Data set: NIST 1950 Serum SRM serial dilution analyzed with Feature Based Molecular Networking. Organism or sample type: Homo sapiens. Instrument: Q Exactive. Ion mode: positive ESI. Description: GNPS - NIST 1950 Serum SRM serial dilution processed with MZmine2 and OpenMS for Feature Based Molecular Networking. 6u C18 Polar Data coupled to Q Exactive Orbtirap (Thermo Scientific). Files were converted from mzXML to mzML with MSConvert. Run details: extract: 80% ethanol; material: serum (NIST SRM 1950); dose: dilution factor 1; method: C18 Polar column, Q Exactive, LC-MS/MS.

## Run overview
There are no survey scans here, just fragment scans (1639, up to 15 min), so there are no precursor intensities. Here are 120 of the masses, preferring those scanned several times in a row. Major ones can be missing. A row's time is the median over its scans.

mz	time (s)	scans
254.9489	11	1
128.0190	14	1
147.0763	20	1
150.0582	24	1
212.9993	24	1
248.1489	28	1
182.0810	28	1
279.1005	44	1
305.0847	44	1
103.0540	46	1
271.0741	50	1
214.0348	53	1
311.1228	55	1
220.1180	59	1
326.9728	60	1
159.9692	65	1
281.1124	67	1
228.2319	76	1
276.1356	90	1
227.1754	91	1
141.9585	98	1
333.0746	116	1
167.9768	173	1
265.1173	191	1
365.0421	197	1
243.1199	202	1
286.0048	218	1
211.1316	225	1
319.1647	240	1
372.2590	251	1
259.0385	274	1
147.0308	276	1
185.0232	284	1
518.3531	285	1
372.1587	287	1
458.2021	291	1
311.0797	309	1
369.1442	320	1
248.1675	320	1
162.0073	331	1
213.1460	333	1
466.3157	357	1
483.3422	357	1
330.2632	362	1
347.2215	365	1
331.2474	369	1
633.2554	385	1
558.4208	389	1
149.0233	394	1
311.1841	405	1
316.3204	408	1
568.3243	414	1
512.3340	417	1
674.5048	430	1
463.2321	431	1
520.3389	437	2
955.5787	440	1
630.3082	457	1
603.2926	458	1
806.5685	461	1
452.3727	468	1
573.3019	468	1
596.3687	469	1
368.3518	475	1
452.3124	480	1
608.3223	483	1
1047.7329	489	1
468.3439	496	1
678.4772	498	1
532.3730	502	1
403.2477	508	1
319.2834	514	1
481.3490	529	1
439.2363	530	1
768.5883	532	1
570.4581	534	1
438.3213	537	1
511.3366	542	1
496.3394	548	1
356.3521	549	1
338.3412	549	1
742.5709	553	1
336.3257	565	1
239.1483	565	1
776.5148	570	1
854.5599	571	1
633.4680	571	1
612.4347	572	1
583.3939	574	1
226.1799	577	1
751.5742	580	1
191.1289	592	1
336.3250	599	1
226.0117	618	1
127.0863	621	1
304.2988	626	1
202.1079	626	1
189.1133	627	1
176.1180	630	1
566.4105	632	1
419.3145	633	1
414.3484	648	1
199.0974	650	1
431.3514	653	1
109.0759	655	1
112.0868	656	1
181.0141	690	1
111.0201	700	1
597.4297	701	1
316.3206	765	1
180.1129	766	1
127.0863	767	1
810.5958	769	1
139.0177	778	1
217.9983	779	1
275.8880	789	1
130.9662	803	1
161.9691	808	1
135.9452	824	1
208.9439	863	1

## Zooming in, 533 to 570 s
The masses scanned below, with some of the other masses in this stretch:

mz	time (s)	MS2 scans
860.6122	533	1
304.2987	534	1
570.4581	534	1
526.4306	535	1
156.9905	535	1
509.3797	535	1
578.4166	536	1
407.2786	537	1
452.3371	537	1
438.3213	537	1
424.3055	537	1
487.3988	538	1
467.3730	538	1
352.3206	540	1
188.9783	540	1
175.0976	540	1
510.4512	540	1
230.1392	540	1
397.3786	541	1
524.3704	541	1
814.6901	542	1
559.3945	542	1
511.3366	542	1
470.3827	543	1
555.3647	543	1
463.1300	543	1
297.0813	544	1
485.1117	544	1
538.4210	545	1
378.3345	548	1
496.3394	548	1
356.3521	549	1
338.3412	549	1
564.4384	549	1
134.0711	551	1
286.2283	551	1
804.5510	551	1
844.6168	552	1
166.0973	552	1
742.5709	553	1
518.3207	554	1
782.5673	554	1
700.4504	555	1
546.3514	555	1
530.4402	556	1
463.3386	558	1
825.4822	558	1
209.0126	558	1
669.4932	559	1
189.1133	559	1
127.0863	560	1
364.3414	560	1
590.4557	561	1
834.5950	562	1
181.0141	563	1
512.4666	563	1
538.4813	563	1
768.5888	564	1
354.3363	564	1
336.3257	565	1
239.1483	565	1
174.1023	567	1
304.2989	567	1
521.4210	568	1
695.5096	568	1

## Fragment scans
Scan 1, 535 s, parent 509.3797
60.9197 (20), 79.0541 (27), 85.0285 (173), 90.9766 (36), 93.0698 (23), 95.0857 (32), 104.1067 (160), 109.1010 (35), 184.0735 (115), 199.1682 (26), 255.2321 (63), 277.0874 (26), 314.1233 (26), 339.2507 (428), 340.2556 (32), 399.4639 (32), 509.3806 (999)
Tentative composition C28H54NaO6+. Estimated probability 0.50.
Peak assignments: m/z 79.0541 C6H7+ | m/z 85.0285 C4H5O2+ | m/z 93.0698 C7H9+ | m/z 95.0857 C7H11+ | m/z 109.1010 C8H13+ | m/z 199.1682 C12H23O2+ | m/z 255.2321 C16H31O2+ | m/z 339.2507 C18H36NaO4+ | m/z 509.3806 precursor

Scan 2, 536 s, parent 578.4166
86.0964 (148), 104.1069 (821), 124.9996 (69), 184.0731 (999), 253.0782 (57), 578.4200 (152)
[M+H]+ of LPC 22:1, C30H60NO7P (rule-based lipid annotation).
Peak assignments: m/z 86.0964 C5H12N+ | m/z 104.1069 C5H14NO+ | m/z 124.9996 C2H6O4P+ | m/z 184.0731 C5H15NO4P+ | m/z 578.4200 precursor

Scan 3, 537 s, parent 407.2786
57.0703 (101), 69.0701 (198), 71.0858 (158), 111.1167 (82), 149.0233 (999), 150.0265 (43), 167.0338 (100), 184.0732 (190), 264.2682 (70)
Likely formula C24H38O5 ([M+H]+, ion C24H39O5+). Estimated probability 0.96. Class: Benzene and substituted derivatives.
Peak assignments: m/z 57.0703 C4H9+ | m/z 69.0701 C5H9+ | m/z 71.0858 C5H11+ | m/z 111.1167 C8H15+ | m/z 149.0233 C8H5O3+ | m/z 167.0338 C8H7O4+

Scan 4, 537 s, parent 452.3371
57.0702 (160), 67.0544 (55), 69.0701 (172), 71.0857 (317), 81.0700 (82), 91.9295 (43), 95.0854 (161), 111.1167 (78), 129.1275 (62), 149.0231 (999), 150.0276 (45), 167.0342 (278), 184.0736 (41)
Likely formula C26H42O5 ([M+NH4]+, ion C26H46NO5+). Estimated probability 0.95. Class: Benzene and substituted derivatives.
Peak assignments: m/z 57.0702 C4H9+ | m/z 67.0544 C5H7+ | m/z 69.0701 C5H9+ | m/z 71.0857 C5H11+ | m/z 81.0700 C6H9+ | m/z 95.0854 C7H11+ | m/z 111.1167 C8H15+ | m/z 129.1275 C8H17O+ | m/z 149.0231 C8H5O3+ | m/z 167.0342 C8H7O4+

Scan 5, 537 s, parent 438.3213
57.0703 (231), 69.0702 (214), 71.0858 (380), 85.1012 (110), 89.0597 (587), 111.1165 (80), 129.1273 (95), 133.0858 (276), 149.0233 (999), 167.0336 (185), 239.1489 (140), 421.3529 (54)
Likely formula C25H40O5 ([M+NH4]+, ion C25H44NO5+). Estimated probability 0.82.
Peak assignments: m/z 57.0703 C4H9+ | m/z 69.0702 C5H9+ | m/z 71.0858 C5H11+ | m/z 85.1012 C6H13+ | m/z 111.1165 C8H15+ | m/z 129.1273 C8H17O+ | m/z 149.0233 C8H5O3+ | m/z 167.0336 C8H7O4+

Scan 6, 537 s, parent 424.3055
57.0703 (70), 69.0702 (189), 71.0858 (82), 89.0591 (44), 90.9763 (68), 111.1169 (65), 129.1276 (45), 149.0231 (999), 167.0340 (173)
Comes out with scan 3, and the two masses fit one molecule, C24H38O5, as [M+H]+ there and [M+NH4]+ here. So this ion is probably C24H42NO5+.
Peak assignments: m/z 57.0703 C4H9+ | m/z 69.0702 C5H9+ | m/z 71.0858 C5H11+ | m/z 111.1169 C8H15+ | m/z 129.1276 C8H17O+ | m/z 149.0231 C8H5O3+ | m/z 167.0340 C8H7O4+

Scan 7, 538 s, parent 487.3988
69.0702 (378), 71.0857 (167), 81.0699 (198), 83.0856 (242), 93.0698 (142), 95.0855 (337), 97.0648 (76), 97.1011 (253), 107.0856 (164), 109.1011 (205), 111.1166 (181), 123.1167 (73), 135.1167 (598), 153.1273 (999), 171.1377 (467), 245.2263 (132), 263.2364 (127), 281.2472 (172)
Likely formula C28H54O6 ([M+H]+, ion C28H55O6+). Estimated probability 0.98. Class: Fatty Acyls.
Peak assignments: m/z 69.0702 C5H9+ | m/z 71.0857 C5H11+ | m/z 81.0699 C6H9+ | m/z 83.0856 C6H11+ | m/z 93.0698 C7H9+ | m/z 95.0855 C7H11+ | m/z 97.0648 C6H9O+ | m/z 97.1011 C7H13+ | m/z 107.0856 C8H11+ | m/z 109.1011 C8H13+ | m/z 111.1166 C8H15+ | m/z 123.1167 C9H15+ | m/z 135.1167 C10H15+ | m/z 153.1273 C10H17O+ | m/z 171.1377 C10H19O2+ | m/z 245.2263 C18H29+ | m/z 263.2364 C18H31O+ | m/z 281.2472 C18H33O2+

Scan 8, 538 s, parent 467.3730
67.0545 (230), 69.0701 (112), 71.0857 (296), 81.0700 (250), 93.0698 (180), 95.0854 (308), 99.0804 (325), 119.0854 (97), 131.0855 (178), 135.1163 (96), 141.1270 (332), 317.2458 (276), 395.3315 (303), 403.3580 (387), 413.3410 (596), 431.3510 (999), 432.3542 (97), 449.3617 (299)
Tentative composition C28H51O5+. Estimated probability 0.80.
Peak assignments: m/z 67.0545 C5H7+ | m/z 69.0701 C5H9+ | m/z 71.0857 C5H11+ | m/z 81.0700 C6H9+ | m/z 93.0698 C7H9+ | m/z 95.0854 C7H11+ | m/z 99.0804 C6H11O+ | m/z 119.0854 C9H11+ | m/z 131.0855 C10H11+ | m/z 135.1163 C10H15+ | m/z 141.1270 C9H17O+ | m/z 395.3315 C28H43O+ | m/z 403.3580 C27H47O2+ | m/z 413.3410 C28H45O2+ | m/z 431.3510 C28H47O3+ | m/z 449.3617 C28H49O4+

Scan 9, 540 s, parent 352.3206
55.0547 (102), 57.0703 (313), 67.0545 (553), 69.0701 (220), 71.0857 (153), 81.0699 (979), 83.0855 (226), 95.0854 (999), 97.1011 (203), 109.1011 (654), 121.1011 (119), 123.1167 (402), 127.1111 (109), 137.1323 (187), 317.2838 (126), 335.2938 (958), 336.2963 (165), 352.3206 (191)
Ion formula C22H42NO2+; adduct and structure open. Estimated probability 1.00.
Peak assignments: m/z 55.0547 C4H7+ | m/z 57.0703 C4H9+ | m/z 67.0545 C5H7+ | m/z 69.0701 C5H9+ | m/z 71.0857 C5H11+ | m/z 81.0699 C6H9+ | m/z 83.0855 C6H11+ | m/z 95.0854 C7H11+ | m/z 97.1011 C7H13+ | m/z 109.1011 C8H13+ | m/z 121.1011 C9H13+ | m/z 123.1167 C9H15+ | m/z 127.1111 C8H15O+ | m/z 137.1323 C10H17+ | m/z 317.2838 C22H37O+ | m/z 335.2938 C22H39O2+ | m/z 352.3206 precursor

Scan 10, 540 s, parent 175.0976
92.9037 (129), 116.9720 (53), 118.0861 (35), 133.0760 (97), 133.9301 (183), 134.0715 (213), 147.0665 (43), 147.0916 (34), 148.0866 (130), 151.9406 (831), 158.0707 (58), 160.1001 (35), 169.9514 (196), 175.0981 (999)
Tentative composition C9H11N4+. This spectrum alone may not be enough to confirm it.

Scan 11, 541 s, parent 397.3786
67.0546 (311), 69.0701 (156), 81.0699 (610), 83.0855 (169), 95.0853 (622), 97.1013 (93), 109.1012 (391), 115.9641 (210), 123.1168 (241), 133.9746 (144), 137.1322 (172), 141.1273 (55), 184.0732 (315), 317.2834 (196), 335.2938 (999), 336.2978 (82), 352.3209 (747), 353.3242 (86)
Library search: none. Formula candidates: C24H49N2O2+ 0.11. Mass differences fit C2H7N to 352.3209. Fragments with one fitting formula: 141.1273 C9H17O+, 137.1322 C10H17+, 123.1168 C9H15+, 109.1012 C8H13+, 97.1013 C7H13+, 95.0853 C7H11+, 83.0855 C6H11+, 81.0699 C6H9+, 69.0701 C5H9+, 67.0546 C5H7+.

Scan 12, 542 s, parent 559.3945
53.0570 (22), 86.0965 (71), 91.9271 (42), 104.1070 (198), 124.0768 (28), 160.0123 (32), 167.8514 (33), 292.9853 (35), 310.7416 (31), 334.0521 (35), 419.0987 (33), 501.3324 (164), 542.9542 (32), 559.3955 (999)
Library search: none. No confident formula. Fragments with one fitting formula: 104.1070 C5H14NO+, 86.0965 C5H12N+.

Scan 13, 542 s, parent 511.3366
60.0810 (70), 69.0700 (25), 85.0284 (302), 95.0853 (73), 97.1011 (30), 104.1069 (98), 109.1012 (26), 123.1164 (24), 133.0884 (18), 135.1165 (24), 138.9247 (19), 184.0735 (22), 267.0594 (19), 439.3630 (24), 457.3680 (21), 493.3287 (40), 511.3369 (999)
Tentative composition C27H47N2O7+. Estimated probability 0.66.
Peak assignments: m/z 60.0810 C3H10N+ | m/z 69.0700 C5H9+ | m/z 85.0284 C4H5O2+ | m/z 95.0853 C7H11+ | m/z 97.1011 C7H13+ | m/z 104.1069 C5H14NO+ | m/z 109.1012 C8H13+ | m/z 123.1164 C9H15+ | m/z 135.1165 C10H15+ | m/z 493.3287 C27H45N2O6+ | m/z 511.3369 precursor

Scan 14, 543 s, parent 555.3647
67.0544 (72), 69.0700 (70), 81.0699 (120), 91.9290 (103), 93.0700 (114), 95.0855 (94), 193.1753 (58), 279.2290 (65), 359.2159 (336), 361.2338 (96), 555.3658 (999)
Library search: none. No confident formula. Fragments with one fitting formula: 95.0855 C7H11+, 93.0700 C7H9+, 81.0699 C6H9+, 69.0700 C5H9+, 67.0544 C5H7+.

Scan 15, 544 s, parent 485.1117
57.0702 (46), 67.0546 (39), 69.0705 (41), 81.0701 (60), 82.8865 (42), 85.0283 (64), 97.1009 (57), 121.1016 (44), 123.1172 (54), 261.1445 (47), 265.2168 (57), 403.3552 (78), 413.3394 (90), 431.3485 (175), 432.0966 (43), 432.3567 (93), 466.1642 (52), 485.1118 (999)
Ion formula C23H21F3N2NaO3S+; adduct and structure open. Another ion of the same compound would help confirm this.

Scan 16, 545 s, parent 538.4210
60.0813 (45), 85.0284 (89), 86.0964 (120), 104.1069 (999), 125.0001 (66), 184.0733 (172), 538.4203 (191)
Likely formula C28H60NO6P ([M+H]+, ion C28H61NO6P+). Estimated probability 0.87. Class: Glycerophospholipids.
Peak assignments: m/z 60.0813 C3H10N+ | m/z 85.0284 C4H5O2+ | m/z 86.0964 C5H12N+ | m/z 104.1069 C5H14NO+ | m/z 125.0001 C2H6O4P+ | m/z 184.0733 C5H15NO4P+ | m/z 538.4203 precursor

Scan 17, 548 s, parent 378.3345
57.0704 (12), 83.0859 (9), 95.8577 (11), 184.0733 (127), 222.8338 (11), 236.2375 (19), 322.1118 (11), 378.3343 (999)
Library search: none. No confident formula. Fragments with one fitting formula: 83.0859 C6H11+, 57.0704 C4H9+.

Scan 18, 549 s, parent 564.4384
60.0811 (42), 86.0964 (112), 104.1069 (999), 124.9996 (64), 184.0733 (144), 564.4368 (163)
Likely formula C30H62NO6P ([M+H]+, ion C30H63NO6P+). Estimated probability 0.94. Class: Glycerophospholipids.
Peak assignments: m/z 60.0811 C3H10N+ | m/z 86.0964 C5H12N+ | m/z 104.1069 C5H14NO+ | m/z 124.9996 C2H6O4P+ | m/z 184.0733 C5H15NO4P+ | m/z 564.4368 precursor

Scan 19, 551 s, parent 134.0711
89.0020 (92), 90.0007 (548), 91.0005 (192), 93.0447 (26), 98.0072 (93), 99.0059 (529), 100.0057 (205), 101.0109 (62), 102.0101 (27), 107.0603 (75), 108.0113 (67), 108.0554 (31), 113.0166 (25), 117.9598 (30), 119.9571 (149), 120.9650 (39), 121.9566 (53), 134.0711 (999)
Tentative composition C7H8N3+. This spectrum alone may not be enough to confirm it. Some main peaks are unassigned, so the spectrum may be mixed.

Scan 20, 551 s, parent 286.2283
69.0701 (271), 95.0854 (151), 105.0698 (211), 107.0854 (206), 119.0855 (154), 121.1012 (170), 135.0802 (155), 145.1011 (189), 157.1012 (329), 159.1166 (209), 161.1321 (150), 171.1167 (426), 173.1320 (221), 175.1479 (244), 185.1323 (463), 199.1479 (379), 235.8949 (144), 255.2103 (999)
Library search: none. No confident formula. Fragments with one fitting formula: 173.1320 C13H17+, 171.1167 C13H15+, 161.1321 C12H17+, 159.1166 C12H15+, 157.1012 C12H13+, 145.1011 C11H13+, 121.1012 C9H13+, 119.0855 C9H11+, 107.0854 C8H11+, 105.0698 C8H9+, 95.0854 C7H11+, 69.0701 C5H9+.

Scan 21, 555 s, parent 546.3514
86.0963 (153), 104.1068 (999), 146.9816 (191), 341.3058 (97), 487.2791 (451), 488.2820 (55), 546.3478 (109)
Likely formula C26H54NO7P ([M+Na]+, ion C26H54NNaO7P+). Estimated probability 0.98. Class: Glycerophospholipids.
Peak assignments: m/z 86.0963 C5H12N+ | m/z 104.1068 C5H14NO+ | m/z 146.9816 C2H5NaO4P+ | m/z 341.3058 C21H41O3+ | m/z 487.2791 C23H45NaO7P+ | m/z 546.3478 precursor

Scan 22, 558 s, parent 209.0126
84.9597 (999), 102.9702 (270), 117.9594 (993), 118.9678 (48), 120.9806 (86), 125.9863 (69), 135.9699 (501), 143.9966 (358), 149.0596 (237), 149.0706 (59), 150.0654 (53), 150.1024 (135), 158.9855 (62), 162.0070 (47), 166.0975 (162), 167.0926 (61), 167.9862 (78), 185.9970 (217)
Reads as inorganic or metal-containing ion. Estimated probability 0.80.

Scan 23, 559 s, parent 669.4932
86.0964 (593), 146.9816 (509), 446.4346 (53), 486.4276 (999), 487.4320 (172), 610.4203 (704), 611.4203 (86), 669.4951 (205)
A weak lead: SM 30:1;O2, C35H71N2O6P, [M+Na]+. Estimated probability 0.52.
Peak assignments: m/z 86.0964 C5H12N+ | m/z 146.9816 C2H5NaO4P+ | m/z 486.4276 C30H57NNaO2+ | m/z 610.4203 C32H62NNaO6P+ | m/z 669.4951 precursor

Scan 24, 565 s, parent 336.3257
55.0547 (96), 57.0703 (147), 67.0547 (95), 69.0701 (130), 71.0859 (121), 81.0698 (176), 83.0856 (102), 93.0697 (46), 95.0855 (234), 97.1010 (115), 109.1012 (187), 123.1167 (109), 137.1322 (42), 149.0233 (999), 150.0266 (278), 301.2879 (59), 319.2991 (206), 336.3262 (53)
Tentative composition C22H42NO+. Estimated probability 0.66.
Peak assignments: m/z 55.0547 C4H7+ | m/z 57.0703 C4H9+ | m/z 67.0547 C5H7+ | m/z 69.0701 C5H9+ | m/z 71.0859 C5H11+ | m/z 81.0698 C6H9+ | m/z 83.0856 C6H11+ | m/z 93.0697 C7H9+ | m/z 95.0855 C7H11+ | m/z 97.1010 C7H13+ | m/z 109.1012 C8H13+ | m/z 123.1167 C9H15+ | m/z 137.1322 C10H17+ | m/z 301.2879 C22H37+ | m/z 319.2991 C22H39O+ | m/z 336.3262 precursor

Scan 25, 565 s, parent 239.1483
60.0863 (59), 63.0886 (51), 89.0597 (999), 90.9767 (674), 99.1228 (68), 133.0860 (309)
[M+H]+ of C10H22O6; probably pentaethylene glycol, OCCOCCOCCOCCOCCO or a near isomer. Estimated probability 0.80. Class: Organooxygen compounds.
Peak assignments: m/z 89.0597 C4H9O2+ | m/z 133.0860 C6H13O3+
Structure candidates for C10H22O6 [M+H]+, most likely first: pentaethylene glycol, OCCOCCOCCOCCOCCO, p=0.43 | not listed, p=0.57

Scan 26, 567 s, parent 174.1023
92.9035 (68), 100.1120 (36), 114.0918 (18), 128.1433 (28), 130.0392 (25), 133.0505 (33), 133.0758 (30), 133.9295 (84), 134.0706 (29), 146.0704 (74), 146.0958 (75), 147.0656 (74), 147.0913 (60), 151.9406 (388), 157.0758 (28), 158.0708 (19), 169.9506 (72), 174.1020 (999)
Tentative composition C10H12N3+. This spectrum alone may not be enough to confirm it.

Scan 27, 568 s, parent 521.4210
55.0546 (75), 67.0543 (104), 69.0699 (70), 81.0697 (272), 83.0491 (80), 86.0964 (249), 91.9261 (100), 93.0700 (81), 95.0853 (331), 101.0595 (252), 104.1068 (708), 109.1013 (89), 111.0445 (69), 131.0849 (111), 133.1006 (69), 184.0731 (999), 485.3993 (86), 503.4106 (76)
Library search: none. No confident formula. Fragments with one fitting formula: 133.1006 C10H13+, 131.0849 C10H11+, 111.0445 C6H7O2+, 109.1013 C8H13+, 104.1068 C5H14NO+, 101.0595 C5H9O2+, 95.0853 C7H11+, 93.0700 C7H9+, 86.0964 C5H12N+, 83.0491 C5H7O+, 81.0697 C6H9+, 69.0699 C5H9+, 67.0543 C5H7+, 55.0546 C4H7+.

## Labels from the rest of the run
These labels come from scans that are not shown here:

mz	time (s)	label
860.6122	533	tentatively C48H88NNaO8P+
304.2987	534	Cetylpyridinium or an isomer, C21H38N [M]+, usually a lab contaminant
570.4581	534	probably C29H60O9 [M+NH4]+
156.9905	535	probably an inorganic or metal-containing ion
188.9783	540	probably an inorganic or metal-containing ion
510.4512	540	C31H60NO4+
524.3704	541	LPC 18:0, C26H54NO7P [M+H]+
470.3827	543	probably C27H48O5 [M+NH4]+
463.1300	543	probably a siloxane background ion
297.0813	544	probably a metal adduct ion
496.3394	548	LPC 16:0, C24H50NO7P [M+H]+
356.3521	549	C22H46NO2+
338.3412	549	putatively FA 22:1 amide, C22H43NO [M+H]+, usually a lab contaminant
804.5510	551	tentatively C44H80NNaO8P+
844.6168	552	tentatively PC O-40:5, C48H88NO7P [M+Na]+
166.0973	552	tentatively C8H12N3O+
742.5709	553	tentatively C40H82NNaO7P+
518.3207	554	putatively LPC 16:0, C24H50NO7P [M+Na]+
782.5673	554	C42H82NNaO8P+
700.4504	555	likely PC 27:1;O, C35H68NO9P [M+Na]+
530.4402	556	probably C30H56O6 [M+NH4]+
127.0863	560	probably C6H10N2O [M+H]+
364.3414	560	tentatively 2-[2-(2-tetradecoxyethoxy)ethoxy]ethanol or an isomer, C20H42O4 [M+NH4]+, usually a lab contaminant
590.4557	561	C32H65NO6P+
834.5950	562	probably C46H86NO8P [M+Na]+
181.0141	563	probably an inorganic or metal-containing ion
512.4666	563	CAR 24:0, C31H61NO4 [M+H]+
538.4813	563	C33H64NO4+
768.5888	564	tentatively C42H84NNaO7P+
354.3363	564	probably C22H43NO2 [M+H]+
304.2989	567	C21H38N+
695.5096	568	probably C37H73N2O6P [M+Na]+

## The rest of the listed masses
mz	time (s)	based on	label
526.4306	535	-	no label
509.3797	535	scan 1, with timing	probably [M+Na]+ of the molecule that gives 487.3988 (C28H54O6)
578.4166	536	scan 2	LPC 22:1, C30H60NO7P [M+H]+
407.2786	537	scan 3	probably C24H38O5 [M+H]+
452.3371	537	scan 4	probably C26H42O5 [M+NH4]+
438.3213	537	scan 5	probably C25H40O5 [M+NH4]+
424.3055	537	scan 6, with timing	probably [M+NH4]+ of the molecule that gives 407.2786 (C24H38O5)
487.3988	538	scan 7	probably C28H54O6 [M+H]+
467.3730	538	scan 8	tentatively C28H51O5+
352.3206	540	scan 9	C22H42NO2+
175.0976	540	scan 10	tentatively C9H11N4+
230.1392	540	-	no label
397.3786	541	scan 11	no label
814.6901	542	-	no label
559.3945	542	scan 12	no label
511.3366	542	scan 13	tentatively C27H47N2O7+
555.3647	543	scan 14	no label
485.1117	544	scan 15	probably C23H21F3N2NaO3S+
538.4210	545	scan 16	probably C28H60NO6P [M+H]+
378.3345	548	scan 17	no label
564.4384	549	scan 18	probably C30H62NO6P [M+H]+
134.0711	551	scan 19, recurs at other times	tentatively C7H8N3+ (the spectrum may be mixed) (perhaps background, or a peak's tail)
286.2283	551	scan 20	no label
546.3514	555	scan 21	probably C26H54NO7P [M+Na]+
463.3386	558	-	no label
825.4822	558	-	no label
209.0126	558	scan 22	probably an inorganic or metal-containing ion
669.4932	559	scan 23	tentatively SM 30:1;O2, C35H71N2O6P [M+Na]+
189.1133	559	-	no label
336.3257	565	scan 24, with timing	probably [M+H-H2O]+ of the molecule that gives 354.3363 (C22H43NO2)
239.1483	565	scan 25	likely pentaethylene glycol or an isomer, C10H22O6 [M+H]+, usually a lab contaminant
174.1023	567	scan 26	tentatively C10H12N3+
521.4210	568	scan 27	no label

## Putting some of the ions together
- At 537 s, 2 masses probably come from one molecule, C24H38O5: 407.2786 [M+H]+ and 424.3055 [M+NH4]+.
- At 538 s, 2 masses probably come from one molecule, C28H54O6: 487.3988 [M+H]+ and 509.3797 [M+Na]+.
- At 564 s, 2 masses probably come from one molecule, C22H43NO2: 354.3363 [M+H]+ and 336.3257 [M+H-H2O]+.